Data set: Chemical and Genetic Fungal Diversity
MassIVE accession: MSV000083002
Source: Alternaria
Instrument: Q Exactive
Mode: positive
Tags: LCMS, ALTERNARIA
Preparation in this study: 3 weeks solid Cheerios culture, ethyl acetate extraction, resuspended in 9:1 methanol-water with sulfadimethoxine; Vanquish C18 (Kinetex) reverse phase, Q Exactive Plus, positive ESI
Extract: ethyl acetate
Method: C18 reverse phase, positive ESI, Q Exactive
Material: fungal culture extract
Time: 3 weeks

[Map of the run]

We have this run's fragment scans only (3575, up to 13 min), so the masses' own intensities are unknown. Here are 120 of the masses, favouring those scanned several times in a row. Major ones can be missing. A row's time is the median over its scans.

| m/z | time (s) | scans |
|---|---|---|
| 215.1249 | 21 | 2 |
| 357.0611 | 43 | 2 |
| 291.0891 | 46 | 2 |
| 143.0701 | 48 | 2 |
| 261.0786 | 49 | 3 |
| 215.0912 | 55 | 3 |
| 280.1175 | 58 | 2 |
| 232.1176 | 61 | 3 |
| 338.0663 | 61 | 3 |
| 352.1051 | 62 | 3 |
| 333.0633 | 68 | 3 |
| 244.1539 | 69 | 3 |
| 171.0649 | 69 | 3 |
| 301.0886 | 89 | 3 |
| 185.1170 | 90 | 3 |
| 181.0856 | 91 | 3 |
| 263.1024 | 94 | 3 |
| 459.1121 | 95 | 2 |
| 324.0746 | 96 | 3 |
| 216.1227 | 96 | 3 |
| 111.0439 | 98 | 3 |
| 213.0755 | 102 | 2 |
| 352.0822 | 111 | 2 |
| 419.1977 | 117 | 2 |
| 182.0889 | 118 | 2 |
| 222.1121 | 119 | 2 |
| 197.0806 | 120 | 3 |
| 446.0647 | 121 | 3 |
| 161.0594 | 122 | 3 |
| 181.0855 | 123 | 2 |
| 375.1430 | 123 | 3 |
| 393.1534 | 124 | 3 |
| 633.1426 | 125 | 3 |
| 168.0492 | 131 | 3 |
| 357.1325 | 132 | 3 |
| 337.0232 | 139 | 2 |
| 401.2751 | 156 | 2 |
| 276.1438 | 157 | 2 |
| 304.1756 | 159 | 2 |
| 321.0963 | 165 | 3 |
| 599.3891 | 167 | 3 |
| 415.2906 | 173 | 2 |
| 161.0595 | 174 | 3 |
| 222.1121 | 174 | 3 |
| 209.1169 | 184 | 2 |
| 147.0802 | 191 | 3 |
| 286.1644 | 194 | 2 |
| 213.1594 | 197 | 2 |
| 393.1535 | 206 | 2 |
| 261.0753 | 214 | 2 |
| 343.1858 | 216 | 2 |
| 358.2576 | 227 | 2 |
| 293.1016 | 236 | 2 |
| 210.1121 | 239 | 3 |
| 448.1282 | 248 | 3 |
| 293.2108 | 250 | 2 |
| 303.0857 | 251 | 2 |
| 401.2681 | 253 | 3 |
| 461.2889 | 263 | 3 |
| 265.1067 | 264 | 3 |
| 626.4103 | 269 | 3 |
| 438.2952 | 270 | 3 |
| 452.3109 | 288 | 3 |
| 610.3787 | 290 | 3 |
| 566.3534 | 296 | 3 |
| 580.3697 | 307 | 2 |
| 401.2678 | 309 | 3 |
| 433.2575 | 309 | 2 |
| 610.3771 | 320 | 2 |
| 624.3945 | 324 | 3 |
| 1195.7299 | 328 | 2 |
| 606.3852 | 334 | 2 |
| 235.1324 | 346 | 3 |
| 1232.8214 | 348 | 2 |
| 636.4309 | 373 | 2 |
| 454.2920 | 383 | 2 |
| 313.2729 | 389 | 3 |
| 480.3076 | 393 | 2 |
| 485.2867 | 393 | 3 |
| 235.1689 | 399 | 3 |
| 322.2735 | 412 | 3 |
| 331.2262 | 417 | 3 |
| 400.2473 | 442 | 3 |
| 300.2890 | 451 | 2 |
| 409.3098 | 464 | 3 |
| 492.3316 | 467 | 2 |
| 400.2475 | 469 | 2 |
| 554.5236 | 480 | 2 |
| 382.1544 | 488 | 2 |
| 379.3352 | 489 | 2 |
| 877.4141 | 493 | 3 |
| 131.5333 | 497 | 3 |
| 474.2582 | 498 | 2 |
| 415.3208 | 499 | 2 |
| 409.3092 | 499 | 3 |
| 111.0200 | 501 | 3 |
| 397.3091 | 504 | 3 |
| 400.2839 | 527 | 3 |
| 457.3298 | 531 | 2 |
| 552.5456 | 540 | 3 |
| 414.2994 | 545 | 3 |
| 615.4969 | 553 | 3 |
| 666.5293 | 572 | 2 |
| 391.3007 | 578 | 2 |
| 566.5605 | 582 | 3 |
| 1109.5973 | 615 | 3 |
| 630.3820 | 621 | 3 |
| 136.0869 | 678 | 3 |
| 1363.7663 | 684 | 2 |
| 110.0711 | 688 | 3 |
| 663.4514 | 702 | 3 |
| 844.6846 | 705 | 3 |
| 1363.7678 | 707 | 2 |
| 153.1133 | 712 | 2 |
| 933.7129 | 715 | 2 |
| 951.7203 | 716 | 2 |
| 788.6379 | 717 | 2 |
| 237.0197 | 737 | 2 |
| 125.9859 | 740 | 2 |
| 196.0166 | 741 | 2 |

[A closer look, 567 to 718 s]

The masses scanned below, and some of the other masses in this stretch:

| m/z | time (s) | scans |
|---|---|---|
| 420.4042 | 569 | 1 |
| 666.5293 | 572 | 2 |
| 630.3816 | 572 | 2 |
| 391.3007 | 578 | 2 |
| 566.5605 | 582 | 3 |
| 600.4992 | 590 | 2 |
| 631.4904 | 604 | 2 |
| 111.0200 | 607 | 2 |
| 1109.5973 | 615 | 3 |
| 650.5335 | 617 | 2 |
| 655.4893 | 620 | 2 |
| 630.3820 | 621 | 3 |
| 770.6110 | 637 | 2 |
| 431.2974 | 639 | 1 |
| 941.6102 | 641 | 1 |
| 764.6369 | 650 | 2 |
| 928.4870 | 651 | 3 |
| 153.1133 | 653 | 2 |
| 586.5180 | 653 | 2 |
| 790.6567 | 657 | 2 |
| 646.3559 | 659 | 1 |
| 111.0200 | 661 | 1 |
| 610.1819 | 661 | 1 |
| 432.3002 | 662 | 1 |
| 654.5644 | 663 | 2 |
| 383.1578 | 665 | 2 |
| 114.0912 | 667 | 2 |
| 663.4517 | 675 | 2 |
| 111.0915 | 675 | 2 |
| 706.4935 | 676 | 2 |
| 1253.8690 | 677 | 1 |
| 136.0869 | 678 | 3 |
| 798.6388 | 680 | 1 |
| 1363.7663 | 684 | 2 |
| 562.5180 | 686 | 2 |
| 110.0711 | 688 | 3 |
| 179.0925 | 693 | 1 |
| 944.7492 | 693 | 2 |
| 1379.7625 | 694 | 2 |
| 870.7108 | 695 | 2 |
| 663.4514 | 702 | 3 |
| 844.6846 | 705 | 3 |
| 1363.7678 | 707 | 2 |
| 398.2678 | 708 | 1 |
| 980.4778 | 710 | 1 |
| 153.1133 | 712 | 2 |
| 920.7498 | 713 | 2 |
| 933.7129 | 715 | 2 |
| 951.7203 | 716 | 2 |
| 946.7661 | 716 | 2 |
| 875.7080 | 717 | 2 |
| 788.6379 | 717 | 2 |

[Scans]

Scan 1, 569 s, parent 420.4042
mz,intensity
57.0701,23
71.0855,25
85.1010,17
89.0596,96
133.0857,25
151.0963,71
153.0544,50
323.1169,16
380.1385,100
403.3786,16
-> Likely formula C24H50O4 ([M+NH4]+, ion C24H54NO4+). Confidence 0.93.
Possible structures for C24H50O4 [M+NH4]+ (probability):
- 2-[2-(2-octadecoxyethoxy)ethoxy]ethanol, CCCCCCCCCCCCCCCCCCOCCOCCOCCO 0.46
- CC(C)CCCCCCCCCCCCCCCOCCOCCOCCO (in silico) 0.06
- something else 0.48
Assigned peaks:
- 403.3786 C24H51O4+ (NH3 lost)
- 151.0963 C6H15O4+
- 85.1010 C6H13+
- 71.0855 C5H11+
- 57.0701 C4H9+

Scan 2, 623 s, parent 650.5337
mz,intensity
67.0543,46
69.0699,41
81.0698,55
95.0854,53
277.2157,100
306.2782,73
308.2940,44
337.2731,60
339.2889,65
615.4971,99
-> The ion is C39H72NO6+. Confidence 0.96.
Assigned peaks:
- 615.4971 C39H67O5+ (H2O + NH3 lost)
- 339.2889 C21H39O3+
- 337.2731 C21H37O3+
- 308.2940 C20H38NO+
- 306.2782 C20H36NO+
- 277.2157 C18H29O2+
- 95.0854 C7H11+
- 81.0698 C6H9+
- 69.0699 C5H9+
- 67.0543 C5H7+

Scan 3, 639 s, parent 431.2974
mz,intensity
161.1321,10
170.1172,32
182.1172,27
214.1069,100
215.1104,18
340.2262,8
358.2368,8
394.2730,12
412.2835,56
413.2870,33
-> Tentative composition C26H40NO4+. The selected precursor is its M+1 isotope peak. Confidence 0.54.

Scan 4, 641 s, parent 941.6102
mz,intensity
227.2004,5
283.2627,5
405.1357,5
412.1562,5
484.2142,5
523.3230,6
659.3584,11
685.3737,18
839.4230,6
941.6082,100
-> Unknown.

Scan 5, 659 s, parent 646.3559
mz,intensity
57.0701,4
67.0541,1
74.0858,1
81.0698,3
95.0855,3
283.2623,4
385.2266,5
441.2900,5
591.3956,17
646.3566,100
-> Tentative composition C31H53KN5O7+. Another ion of the same compound would help confirm this.

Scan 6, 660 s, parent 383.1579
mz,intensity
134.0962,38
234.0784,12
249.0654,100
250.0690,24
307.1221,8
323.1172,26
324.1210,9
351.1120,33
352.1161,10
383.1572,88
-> By mass alone: 134.0962 C9H12N+.

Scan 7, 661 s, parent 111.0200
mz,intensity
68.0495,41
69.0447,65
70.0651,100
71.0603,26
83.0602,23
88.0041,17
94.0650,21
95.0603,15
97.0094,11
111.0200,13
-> Unknown.

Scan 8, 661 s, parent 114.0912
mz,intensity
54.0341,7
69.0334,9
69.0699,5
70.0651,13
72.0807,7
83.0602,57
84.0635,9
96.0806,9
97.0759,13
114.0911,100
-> Likely formula C6H11NO ([M+H]+, ion C6H12NO+).

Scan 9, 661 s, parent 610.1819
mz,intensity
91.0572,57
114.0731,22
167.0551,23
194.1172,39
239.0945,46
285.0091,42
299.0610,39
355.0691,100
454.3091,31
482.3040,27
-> Likely siloxane background ion. This scan alone may not settle the call. Confidence 0.93.

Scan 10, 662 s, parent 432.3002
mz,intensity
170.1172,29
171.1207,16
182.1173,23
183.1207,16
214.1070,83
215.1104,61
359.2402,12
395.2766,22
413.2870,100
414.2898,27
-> By mass alone: 170.1172 C9H16NO2+.

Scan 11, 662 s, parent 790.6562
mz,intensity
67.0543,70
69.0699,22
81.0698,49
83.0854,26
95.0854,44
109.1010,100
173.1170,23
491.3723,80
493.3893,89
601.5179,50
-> Likely formula C48H84O7 ([M+NH4]+, ion C48H88NO7+). Confidence 0.96. Likely class: Glycerolipids.
Assigned peaks:
- 601.5179 C39H69O4+
- 493.3893 C30H53O5+
- 491.3723 C30H51O5+
- 173.1170 C9H17O3+
- 109.1010 C8H13+
- 95.0854 C7H11+
- 83.0854 C6H11+
- 81.0698 C6H9+
- 69.0699 C5H9+
- 67.0543 C5H7+

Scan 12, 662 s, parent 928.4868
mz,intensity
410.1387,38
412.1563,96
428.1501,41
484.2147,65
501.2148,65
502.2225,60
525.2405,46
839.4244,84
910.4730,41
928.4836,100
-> No annotation.

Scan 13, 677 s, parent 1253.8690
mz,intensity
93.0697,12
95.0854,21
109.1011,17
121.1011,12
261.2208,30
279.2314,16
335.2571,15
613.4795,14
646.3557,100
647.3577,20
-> By mass alone: 121.1011 C9H13+, 109.1011 C8H13+, 95.0854 C7H11+, 93.0697 C7H9+.

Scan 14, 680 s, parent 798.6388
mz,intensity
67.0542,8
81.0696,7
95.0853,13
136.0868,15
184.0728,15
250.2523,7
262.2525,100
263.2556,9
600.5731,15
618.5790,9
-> By mass alone: 136.0868 C7H10N3+, 95.0853 C7H11+, 81.0696 C6H9+, 67.0542 C5H7+.

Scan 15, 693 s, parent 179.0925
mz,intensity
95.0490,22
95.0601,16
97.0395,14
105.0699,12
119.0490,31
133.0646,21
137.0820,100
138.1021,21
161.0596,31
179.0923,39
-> The ion is C8H11N4O+. Confidence 0.93.
Assigned peaks:
- 179.0923 C8H11N4O+ (precursor)
- 137.0820 C6H9N4+ (C2H2O lost)
- 97.0395 C4H5N2O+ (C4H6N2 lost)
- 95.0601 C5H7N2+ (C3H4N2O lost)
- 95.0490 C6H7O+ (C2H4N4 lost)

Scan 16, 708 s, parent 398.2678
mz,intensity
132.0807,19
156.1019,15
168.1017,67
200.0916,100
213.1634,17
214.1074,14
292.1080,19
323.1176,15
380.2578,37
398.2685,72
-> Tentative composition C25H36NO3+. Confidence 0.59.
Possible structures (probability):
- CC1CC(C)C2C(C=CC(C3(C)OC3C)C2C(=O)C2=C(O)C(C(C)C)N(C)C2=O)C1 as [M+H-H2O]+ 0.14
- CC=C(C)C1C(C)=CC2C=CCC(C)C2C1C(O)=C1C(=O)C(C(C)C)N(C)C1=O as [M+H]+ (in silico) 0.04
- something else 0.82
Assigned peaks:
- 398.2685 C25H36NO3+ (precursor)
- 380.2578 C25H34NO2+ (H2O lost)
- 213.1634 C16H21+
- 168.1017 C9H14NO2+
- 156.1019 C8H14NO2+
- 132.0807 C9H10N+

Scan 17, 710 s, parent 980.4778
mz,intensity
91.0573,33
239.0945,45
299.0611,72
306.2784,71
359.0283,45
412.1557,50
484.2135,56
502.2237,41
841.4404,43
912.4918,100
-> No annotation.

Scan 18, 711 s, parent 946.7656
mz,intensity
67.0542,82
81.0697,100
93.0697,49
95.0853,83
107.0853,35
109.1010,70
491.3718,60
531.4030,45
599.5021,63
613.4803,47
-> Tentative composition C57H104NO9+.
Assigned peaks:
- 613.4803 C39H65O5+
- 599.5021 C39H67O4+
- 531.4030 C33H55O5+
- 491.3718 C30H51O5+
- 109.1010 C8H13+
- 107.0853 C8H11+
- 95.0853 C7H11+
- 93.0697 C7H9+
- 81.0697 C6H9+
- 67.0542 C5H7+

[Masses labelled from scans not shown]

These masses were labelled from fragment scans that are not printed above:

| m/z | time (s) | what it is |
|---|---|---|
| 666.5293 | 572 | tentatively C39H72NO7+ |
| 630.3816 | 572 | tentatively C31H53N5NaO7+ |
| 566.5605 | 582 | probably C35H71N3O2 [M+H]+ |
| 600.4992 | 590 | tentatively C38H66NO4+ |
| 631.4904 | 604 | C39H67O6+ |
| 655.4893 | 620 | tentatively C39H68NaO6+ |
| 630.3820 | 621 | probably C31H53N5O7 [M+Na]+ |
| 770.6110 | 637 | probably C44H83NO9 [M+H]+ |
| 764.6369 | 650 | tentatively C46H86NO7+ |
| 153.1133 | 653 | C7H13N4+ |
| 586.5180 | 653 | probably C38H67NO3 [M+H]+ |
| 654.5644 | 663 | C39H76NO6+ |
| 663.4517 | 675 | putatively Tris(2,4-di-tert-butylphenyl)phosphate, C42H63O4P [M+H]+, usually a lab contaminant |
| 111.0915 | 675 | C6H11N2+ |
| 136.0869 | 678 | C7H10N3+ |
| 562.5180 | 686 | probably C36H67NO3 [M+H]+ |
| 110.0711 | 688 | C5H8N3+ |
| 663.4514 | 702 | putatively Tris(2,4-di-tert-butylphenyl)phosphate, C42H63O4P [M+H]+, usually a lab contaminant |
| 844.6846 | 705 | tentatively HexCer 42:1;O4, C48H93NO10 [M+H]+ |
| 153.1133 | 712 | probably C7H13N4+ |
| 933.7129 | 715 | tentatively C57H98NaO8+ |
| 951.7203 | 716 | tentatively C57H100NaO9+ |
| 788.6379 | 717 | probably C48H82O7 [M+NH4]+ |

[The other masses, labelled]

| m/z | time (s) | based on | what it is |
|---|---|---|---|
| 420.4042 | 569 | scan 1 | probably C24H50O4 [M+NH4]+ |
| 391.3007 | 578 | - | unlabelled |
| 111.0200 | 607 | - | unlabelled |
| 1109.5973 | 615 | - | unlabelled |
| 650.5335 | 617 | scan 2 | C39H72NO6+ |
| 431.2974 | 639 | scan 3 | perhaps an isotope peak of C26H40NO4+ |
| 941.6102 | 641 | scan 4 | unlabelled |
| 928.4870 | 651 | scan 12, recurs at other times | unlabelled (perhaps background, or a peak's tail) |
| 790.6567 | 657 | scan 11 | probably C48H84O7 [M+NH4]+ |
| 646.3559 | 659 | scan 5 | tentatively C31H53KN5O7+ |
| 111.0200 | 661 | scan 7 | unlabelled |
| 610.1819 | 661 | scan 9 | probably a siloxane background ion |
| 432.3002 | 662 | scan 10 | unlabelled |
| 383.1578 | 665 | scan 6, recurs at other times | unlabelled (perhaps background, or a peak's tail) |
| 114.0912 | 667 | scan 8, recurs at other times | probably C6H11NO [M+H]+ (perhaps background, or a peak's tail) |
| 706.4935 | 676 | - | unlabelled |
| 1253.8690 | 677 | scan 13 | unlabelled |
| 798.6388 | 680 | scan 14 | unlabelled |
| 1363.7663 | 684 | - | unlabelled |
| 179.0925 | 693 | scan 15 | C8H11N4O+ |
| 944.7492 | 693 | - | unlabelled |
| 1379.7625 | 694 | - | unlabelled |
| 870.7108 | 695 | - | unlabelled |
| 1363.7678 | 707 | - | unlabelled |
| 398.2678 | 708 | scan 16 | tentatively C25H36NO3+ |
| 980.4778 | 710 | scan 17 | unlabelled |
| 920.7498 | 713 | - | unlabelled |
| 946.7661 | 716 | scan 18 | tentatively C57H104NO9+ |
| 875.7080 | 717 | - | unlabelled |